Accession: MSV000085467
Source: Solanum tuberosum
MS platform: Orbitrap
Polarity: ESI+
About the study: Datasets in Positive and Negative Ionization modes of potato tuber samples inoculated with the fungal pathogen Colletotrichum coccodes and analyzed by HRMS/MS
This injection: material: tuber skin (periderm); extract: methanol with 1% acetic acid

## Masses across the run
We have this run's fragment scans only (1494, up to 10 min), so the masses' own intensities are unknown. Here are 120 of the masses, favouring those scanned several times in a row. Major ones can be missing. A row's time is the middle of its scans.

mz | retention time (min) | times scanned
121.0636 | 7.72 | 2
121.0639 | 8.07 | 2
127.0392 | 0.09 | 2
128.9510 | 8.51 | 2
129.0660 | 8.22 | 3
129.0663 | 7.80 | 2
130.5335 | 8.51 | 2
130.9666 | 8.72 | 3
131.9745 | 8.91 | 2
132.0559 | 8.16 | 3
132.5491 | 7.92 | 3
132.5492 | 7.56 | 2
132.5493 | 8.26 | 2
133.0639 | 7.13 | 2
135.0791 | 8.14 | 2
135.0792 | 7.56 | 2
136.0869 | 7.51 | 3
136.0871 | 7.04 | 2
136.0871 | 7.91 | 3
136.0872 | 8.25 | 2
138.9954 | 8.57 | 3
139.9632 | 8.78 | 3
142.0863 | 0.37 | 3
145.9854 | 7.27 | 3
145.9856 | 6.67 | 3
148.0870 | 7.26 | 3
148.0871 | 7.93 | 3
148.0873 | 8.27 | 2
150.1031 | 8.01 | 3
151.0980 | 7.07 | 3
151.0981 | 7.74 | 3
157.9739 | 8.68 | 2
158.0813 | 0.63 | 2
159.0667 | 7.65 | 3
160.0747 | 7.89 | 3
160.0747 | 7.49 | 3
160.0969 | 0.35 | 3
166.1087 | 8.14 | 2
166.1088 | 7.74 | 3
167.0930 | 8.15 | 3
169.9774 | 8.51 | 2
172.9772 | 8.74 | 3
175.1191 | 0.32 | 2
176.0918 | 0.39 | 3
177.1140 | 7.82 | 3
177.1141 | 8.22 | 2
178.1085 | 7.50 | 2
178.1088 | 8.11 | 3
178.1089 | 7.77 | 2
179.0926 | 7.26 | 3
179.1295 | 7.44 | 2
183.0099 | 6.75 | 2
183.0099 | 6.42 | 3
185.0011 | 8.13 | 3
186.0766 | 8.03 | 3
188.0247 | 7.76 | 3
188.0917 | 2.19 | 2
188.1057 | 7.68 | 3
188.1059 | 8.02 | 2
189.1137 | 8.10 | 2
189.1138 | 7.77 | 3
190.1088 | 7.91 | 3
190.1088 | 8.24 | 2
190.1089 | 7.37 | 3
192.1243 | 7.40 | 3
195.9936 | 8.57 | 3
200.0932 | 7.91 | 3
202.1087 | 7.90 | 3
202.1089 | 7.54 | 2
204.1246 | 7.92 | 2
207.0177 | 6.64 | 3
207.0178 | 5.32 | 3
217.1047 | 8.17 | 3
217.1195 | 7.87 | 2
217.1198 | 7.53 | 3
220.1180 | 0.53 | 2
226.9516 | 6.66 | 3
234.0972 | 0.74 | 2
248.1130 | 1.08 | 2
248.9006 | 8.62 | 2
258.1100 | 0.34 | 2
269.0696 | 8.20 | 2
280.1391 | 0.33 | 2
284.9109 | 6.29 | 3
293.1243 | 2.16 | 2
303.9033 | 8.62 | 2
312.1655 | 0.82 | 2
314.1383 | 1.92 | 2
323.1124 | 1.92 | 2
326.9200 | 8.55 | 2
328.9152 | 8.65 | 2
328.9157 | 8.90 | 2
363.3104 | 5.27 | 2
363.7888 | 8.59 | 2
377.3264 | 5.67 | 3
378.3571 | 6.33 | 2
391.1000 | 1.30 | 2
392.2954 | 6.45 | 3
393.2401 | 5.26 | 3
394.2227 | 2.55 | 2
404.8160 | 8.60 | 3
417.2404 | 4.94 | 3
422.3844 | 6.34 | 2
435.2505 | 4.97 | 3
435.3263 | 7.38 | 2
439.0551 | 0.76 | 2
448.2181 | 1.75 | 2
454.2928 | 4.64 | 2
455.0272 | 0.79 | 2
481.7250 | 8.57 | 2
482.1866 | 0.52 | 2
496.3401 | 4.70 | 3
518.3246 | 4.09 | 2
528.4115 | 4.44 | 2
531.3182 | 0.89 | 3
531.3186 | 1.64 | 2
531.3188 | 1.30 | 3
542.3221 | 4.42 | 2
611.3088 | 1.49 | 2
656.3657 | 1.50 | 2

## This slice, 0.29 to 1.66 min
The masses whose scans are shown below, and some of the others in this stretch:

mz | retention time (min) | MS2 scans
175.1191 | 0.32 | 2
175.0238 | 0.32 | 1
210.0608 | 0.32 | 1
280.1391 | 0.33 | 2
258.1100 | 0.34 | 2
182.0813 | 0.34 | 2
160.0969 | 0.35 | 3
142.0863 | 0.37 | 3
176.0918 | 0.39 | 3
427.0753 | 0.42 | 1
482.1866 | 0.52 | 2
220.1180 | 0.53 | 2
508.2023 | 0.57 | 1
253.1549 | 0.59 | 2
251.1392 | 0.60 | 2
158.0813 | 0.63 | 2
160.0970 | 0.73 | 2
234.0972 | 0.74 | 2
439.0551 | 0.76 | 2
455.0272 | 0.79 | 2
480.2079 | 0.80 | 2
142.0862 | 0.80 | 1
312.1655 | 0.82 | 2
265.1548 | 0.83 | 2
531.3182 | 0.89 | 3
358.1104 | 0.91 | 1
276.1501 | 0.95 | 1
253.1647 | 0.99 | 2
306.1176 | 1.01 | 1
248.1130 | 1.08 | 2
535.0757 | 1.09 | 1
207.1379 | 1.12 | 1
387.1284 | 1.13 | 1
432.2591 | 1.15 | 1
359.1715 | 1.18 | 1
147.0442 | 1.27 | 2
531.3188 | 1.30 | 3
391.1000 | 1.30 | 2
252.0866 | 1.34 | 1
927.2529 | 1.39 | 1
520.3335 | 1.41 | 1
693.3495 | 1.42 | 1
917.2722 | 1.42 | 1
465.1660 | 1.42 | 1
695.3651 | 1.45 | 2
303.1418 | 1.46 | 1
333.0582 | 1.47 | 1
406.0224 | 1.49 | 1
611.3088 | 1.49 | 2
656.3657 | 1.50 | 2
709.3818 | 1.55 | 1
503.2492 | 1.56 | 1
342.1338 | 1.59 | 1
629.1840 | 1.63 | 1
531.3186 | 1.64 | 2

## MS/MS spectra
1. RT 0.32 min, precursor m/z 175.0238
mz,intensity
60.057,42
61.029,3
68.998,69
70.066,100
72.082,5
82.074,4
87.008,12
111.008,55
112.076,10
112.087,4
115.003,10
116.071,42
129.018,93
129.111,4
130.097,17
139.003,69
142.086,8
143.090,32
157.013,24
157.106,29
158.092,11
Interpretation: Losses from the precursor: H2O to 157.013, 2 H2O to 139.003, CH2O2 to 129.018, CH2O2 + H2O to 111.008. Fragments with one fitting formula: 115.003 C4H3O4+, 111.008 C5H3O3+, 87.008 C3H3O3+.

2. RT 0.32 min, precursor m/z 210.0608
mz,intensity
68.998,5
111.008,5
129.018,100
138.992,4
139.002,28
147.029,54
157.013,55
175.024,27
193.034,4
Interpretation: Putatively Citric acid (C6H8O7, [M+NH4]+): O=C(O)CC(O)(CC(=O)O)C(=O)O.
Annotated peaks: 68.998: C3HO2+; 111.008: C5H3O3+; 129.018: C5H5O4+; 147.029: C5H7O5+ (loss of CH5NO2); 157.013: C6H5O5+ (loss of 2 H2O + NH3); 175.024: C6H7O6+ (loss of H2O + NH3)

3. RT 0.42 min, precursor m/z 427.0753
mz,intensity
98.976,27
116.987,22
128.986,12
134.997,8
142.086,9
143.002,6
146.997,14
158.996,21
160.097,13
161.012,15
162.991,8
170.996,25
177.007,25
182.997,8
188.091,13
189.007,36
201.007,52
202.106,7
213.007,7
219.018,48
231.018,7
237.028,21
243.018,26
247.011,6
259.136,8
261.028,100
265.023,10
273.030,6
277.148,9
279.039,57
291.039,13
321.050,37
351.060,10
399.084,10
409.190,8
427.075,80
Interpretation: Likely metal adduct ion. Estimated probability 0.58.

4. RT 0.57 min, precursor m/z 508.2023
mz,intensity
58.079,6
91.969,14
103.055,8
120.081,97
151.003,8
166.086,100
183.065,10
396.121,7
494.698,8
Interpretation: Ranked ion formulas (unconfirmed): C21H34NO13+, score 0.87. The first would be C21H30O13 as [M+NH4]+. Under C21H34NO13+: assigned ions: 183.065 C9H11O4+, 166.086 C9H12NO2+, 103.055 C8H7+.

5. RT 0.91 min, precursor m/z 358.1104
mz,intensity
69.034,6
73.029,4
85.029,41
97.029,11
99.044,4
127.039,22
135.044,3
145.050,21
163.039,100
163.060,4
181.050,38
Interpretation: Fragments with one fitting formula: 127.039 C6H7O3+, 97.029 C5H5O2+, 85.029 C4H5O2+. Ranked ion formulas (unconfirmed): C19H20NO4S+, score 0.36; C13H21NNaO9+, score 0.17.

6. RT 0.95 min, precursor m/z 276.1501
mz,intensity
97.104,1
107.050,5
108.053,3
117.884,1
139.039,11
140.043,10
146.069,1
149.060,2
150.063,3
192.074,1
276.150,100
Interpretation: No confident match or formula.

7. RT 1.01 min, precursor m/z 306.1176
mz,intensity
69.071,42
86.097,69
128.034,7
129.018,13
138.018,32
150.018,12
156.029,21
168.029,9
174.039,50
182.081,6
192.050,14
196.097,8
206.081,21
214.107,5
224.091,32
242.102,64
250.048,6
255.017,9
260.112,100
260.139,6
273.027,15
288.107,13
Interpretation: Ion C12H20NO8+, likely [M+H]+ of C12H19NO8; structure open. Estimated probability 1.00. Likely class: Carboxylic acids and derivatives.
Candidates for C12H19NO8 [M+H]+, with the chance of each: CCC(C)C(NC(=O)CC(O)(CC(=O)O)C(=O)O)C(=O)O (in silico) (0.09); CCC(C)C(NC(=O)C(O)(CC(=O)O)CC(=O)O)C(=O)O (in silico) (0.06); other (0.85)
Annotated peaks: 69.071: C5H9+; 86.097: C5H12N+; 128.034: C5H6NO3+ (loss of C7H14O5); 129.018: C5H5O4+ (loss of C7H15NO4); 138.018: C6H4NO3+; 150.018: C7H4NO3+; 156.029: C6H6NO4+ (loss of C6H14O4); 168.029: C7H6NO4+; 174.039: C6H8NO5+ (loss of C6H12O3); 182.081: C9H12NO3+ (loss of C3H8O5); 192.050: C6H10NO6+ (loss of C6H10O2); 196.097: C10H14NO3+ (loss of C2H6O5); 206.081: C11H12NO3+; 214.107: C10H16NO4+ (loss of C2H4O4); 224.091: C11H14NO4+; 242.102: C11H16NO5+ (loss of CH2O2 + H2O)

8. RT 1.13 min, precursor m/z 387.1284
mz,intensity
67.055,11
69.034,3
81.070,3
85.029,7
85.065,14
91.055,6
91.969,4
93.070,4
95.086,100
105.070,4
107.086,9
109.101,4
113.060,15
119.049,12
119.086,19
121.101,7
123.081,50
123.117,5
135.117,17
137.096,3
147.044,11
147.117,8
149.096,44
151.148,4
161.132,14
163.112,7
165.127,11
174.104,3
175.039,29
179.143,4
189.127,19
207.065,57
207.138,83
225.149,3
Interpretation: Tentatively Sinapoylhexoside, COc1cc(C=CC(=O)OC2OC(CO)C(O)C(O)C2O)cc(OC)c1O or a related isomer (C17H22O10, [M+H]+). Estimated probability 0.57.
Annotated peaks: 67.055: C5H7+; 85.029: C4H5O2+; 85.065: C5H9O+; 91.055: C7H7+; 95.086: C7H11+; 105.070: C8H9+; 107.086: C8H11+; 113.060: C6H9O2+; 119.049: C8H7O+; 119.086: C9H11+; 121.101: C9H13+; 123.081: C8H11O+; 123.117: C9H15+; 135.117: C10H15+; 147.044: C9H7O2+; 147.117: C11H15+; 149.096: C10H13O+; 151.148: C11H19+; 161.132: C12H17+; 163.112: C11H15O+; 165.127: C11H17O+; 175.039: C10H7O3+; 189.127: C13H17O+ (loss of C4H6O9); 207.065: C11H11O4+ (loss of C6H12O6); 207.138: C13H19O2+ (loss of C4H4O8)

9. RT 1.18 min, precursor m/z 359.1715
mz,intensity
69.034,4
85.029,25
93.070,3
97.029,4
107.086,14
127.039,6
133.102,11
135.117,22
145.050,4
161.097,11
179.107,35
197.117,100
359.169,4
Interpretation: Tentatively CC1(C)CC(OC2OC(CO)C(O)C(O)C2O)CC2(C)OC(=O)C=C12 or a related isomer (C17H26O8, [M+H]+). Estimated probability 0.62. Likely class: Organooxygen compounds.
Annotated peaks: 85.029: C4H5O2+; 97.029: C5H5O2+; 107.086: C8H11+; 127.039: C6H7O3+; 133.102: C10H13+; 135.117: C10H15+; 145.050: C6H9O4+; 161.097: C11H13O+ (loss of C6H14O7); 179.107: C11H15O2+ (loss of C6H12O6); 197.117: C11H17O3+ (loss of C6H10O5); 359.169: C17H27O8+ precursor

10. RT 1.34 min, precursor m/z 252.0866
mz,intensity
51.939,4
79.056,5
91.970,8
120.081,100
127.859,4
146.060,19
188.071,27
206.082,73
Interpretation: [M+H]+ of C12H13NO5, probably n-carboxyacetyl-d-phenylalanine, O=C(O)CC(=O)NC(Cc1ccccc1)C(=O)O. Estimated probability 0.74. Likely class: Carboxylic acids and derivatives.
Candidates for C12H13NO5 [M+H]+, with the chance of each: n-carboxyacetyl-d-phenylalanine, O=C(O)CC(=O)NC(Cc1ccccc1)C(=O)O (0.74); other (0.26)
Annotated peaks: 120.081: C8H10N+ phenylalanine immonium; 146.060: C9H8NO+ (loss of C3H6O4); 188.071: C11H10NO2+ (loss of CH2O2 + H2O); 206.082: C11H12NO3+ (loss of CH2O2)

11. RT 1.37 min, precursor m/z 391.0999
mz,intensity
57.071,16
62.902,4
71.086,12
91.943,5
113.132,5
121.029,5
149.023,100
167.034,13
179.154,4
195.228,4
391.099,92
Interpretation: [M+Na]+ of C17H20O9; best candidate, uncertain: 3-O-Feruloylquinic acid, COc1cc(C=CC(=O)OC2CC(O)(C(=O)O)CC(O)C2O)ccc1O. A better scan would help confirm this. Estimated probability 0.60.
Candidates for C17H20O9 [M+Na]+, with the chance of each: 3-O-Feruloylquinic acid, COc1cc(C=CC(=O)OC2CC(O)(C(=O)O)CC(O)C2O)ccc1O (0.60); 4-Feruloylquinic acid, COc1cc(C=CC(=O)OC2C(O)CC(O)(C(=O)O)CC2O)ccc1O (0.10); COc1ccc(C=CC(=O)OC2C(O)CC(O)(C(=O)O)CC2O)cc1O (0.03); other (0.27)
Annotated peaks: 57.071: C4H9+; 71.086: C5H11+; 121.029: C7H5O2+; 149.023: C8H5O3+; 167.034: C8H7O4+; 391.099: C17H20NaO9+ precursor

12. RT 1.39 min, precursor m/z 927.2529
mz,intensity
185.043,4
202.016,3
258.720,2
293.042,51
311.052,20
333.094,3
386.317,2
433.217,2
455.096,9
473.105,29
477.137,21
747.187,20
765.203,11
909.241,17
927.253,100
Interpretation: Ion C42H48NaO22+, likely [M+Na]+ of C42H48O22; structure open. Estimated probability 0.84.
Annotated peaks: 185.043: C6H10NaO5+; 293.042: C15H10NaO5+; 311.052: C15H12NaO6+; 433.217: C31H29O2+; 455.096: C21H20NaO10+; 473.105: C21H22NaO11+; 477.137: C21H26NaO11+; 909.241: C42H46NaO21+ (loss of H2O); 927.253: C42H48NaO22+ precursor

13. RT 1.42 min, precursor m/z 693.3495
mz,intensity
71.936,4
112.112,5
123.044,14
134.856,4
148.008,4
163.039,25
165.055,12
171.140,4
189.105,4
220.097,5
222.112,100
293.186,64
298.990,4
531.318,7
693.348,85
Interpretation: [M+H]+ of C37H48N4O9, probably O=C(C=Cc1ccc(O)c(O)c1)NCCCN(CCCCNCCCNC(=O)CCc1ccc(O)c(O)c1)C(=O)CCc1ccc(O)c(O)c1. Estimated probability 0.76.
Candidates for C37H48N4O9 [M+H]+, with the chance of each: O=C(C=Cc1ccc(O)c(O)c1)NCCCN(CCCCNCCCNC(=O)CCc1ccc(O)c(O)c1)C(=O)CCc1ccc(O)c(O)c1 (0.76); other (0.24)
Annotated peaks: 112.112: C7H14N+; 123.044: C7H7O2+ (*Cc1ccc(O)c(O)c1); 163.039: C9H7O3+ caffeoyl acylium; 165.055: C9H9O3+; 220.097: C12H14NO3+; 222.112: C12H16NO3+; 293.186: C16H25N2O3+ (*CCCCNCCCNC(=O)CCc1ccc(O)c(O)c1); 531.318: C28H43N4O6+ (loss of C9H6O3); 693.348: C37H49N4O9+ precursor

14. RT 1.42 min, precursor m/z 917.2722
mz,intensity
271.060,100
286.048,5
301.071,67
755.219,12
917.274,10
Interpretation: Ion C43H49O22+, likely [M]+ of C43H49O22; structure open. Estimated probability 0.83. Likely class: Flavonoids.
Candidates for C43H49O22 [M]+, with the chance of each: Pelargonidin 3-(4'''-feruloylrutinoside)-5-glucoside, COc1cc(C=CC(=O)OC2C(C)OC(OCC3OC(Oc4cc5c(OC6OC(CO)C(O)C(O)C6O)cc(O)cc5[o+]c4-c4ccc(O)cc4)C(O)C(O)C3O)C(O)C2O)ccc1O (0.27); other (0.73)
Annotated peaks: 271.060: C15H11O5+; 301.071: C16H13O6+; 755.219: C37H39O17+ (loss of C6H10O5); 917.274: C43H49O22+ precursor

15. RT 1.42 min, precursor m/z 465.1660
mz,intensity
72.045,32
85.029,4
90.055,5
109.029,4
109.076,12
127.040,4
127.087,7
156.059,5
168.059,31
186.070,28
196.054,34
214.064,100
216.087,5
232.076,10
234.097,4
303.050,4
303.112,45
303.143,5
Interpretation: Losses from the precursor: C6H10O5 to 303.112. Fragments with one fitting formula: 127.087 C6H11N2O+, 109.076 C6H9N2+. Ranked ion formulas (unconfirmed): C17H29N4O9S+, score 0.10.

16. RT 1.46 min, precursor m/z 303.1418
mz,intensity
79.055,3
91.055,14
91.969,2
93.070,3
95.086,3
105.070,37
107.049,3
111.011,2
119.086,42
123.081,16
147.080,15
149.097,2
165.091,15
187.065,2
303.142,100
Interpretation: Ranked ion formulas (unconfirmed): C18H23O2S+, score 0.53; C12H24NaO7+, score 0.44. Under C18H23O2S+: assigned ions: 165.091 C10H13O2+, 149.097 C10H13O+, 147.080 C10H11O+, 123.081 C8H11O+, 119.086 C9H11+, 107.049 C7H7O+, 105.070 C8H9+, 95.086 C7H11+, 93.070 C7H9+, 91.055 C7H7+, 79.055 C6H7+.

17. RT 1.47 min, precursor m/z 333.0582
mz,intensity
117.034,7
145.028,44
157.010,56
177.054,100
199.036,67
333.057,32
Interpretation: [M+Na]+ of C14H14O8, probably feruloyl malate, COc1cc(C=CC(=O)OC(CC(=O)O)C(=O)O)ccc1O. Estimated probability 0.83. Likely class: Cinnamic acids and derivatives.
Candidates for C14H14O8 [M+Na]+, with the chance of each: feruloyl malate, COc1cc(C=CC(=O)OC(CC(=O)O)C(=O)O)ccc1O (0.83); other (0.17)
Annotated peaks: 117.034: C8H5O+; 145.028: C9H5O2+ (loss of C5H9NaO6); 157.010: C4H6NaO5+ (loss of C10H8O3); 177.054: C10H9O3+ feruloyl acylium; 199.036: C10H8NaO3+ (loss of C4H6O5); 333.057: C14H14NaO8+ precursor

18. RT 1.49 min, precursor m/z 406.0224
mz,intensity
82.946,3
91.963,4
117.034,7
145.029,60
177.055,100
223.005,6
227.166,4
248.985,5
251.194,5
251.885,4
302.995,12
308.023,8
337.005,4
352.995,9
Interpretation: No annotation.

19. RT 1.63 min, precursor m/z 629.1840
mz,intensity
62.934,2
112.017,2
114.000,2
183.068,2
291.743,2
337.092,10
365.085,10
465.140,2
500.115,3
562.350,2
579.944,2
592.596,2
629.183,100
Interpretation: Best ion formula, uncertain: C29H34NaO14+. Estimated probability 0.76.
Annotated peaks: 337.092: C16H17O8+; 365.085: C15H18NaO9+; 465.140: C22H25O11+ (loss of C7H9NaO3); 629.183: C29H34NaO14+ precursor

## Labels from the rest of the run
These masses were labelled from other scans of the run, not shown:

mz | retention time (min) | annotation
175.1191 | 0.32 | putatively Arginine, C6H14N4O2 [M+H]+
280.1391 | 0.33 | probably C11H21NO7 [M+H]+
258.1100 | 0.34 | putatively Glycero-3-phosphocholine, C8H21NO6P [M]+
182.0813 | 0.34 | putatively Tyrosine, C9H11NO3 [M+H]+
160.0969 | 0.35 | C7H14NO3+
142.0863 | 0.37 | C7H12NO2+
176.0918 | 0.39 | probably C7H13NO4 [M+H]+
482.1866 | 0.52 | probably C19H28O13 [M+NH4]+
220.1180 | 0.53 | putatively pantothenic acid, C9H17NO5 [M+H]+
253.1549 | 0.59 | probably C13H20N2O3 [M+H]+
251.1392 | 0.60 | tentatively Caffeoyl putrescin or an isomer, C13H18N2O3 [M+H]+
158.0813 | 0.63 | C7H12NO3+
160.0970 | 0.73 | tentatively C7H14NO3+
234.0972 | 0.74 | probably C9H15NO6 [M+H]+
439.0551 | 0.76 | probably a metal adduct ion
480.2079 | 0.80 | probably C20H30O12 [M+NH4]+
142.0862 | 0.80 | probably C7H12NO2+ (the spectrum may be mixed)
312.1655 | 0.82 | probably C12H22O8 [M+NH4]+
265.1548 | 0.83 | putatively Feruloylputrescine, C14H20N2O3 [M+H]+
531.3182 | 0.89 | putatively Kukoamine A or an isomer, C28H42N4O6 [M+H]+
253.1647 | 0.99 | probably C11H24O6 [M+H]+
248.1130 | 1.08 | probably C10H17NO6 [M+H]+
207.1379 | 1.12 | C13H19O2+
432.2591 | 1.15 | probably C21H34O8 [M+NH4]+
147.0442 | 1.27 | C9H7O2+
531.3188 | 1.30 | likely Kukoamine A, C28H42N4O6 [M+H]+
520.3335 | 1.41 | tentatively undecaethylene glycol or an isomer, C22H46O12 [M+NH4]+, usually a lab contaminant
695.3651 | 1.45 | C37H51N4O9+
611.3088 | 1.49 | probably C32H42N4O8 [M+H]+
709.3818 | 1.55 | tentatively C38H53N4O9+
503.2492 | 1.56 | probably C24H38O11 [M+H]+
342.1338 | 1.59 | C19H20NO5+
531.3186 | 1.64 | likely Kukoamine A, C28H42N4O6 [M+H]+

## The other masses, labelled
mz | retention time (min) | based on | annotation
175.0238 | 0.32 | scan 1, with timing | probably [M+H-H2O]+ of the molecule that gives 210.0608 (putatively Citric acid)
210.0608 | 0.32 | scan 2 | putatively Citric acid, C6H8O7 [M+NH4]+
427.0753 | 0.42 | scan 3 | probably a metal adduct ion
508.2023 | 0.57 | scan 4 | not assigned
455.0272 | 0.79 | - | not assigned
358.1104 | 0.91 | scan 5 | not assigned
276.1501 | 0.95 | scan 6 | not assigned
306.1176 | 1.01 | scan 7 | probably C12H19NO8 [M+H]+
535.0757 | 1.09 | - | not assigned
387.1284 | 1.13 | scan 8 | tentatively Sinapoylhexoside or an isomer, C17H22O10 [M+H]+
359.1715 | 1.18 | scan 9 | tentatively CC1(C)CC(OC2OC(CO)C(O)C(O)C2O)CC2(C)OC(=O)C=C12 or an isomer, C17H26O8 [M+H]+
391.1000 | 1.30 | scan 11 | tentatively 3-O-Feruloylquinic acid, C17H20O9 [M+Na]+
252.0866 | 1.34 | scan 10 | likely n-carboxyacetyl-d-phenylalanine, C12H13NO5 [M+H]+
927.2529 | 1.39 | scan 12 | probably C42H48O22 [M+Na]+
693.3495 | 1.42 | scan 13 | likely O=C(C=Cc1ccc(O)c(O)c1)NCCCN(CCCCNCCCNC(=O)CCc1ccc(O)c(O)c1)C(=O)CCc1ccc(O)c(O)c1, C37H48N4O9 [M+H]+
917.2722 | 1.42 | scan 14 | probably C43H49O22 [M]+
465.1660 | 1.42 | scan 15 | not assigned
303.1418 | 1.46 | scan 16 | not assigned
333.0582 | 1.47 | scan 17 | likely feruloyl malate, C14H14O8 [M+Na]+
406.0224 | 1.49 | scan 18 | not assigned
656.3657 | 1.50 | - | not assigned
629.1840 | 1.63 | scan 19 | tentatively C29H34NaO14+

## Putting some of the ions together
- At 0.32 min, 2 masses probably come from one molecule, putatively Citric acid (C6H8O7): 210.0608 [M+NH4]+ and 175.0238 [M+H-H2O]+.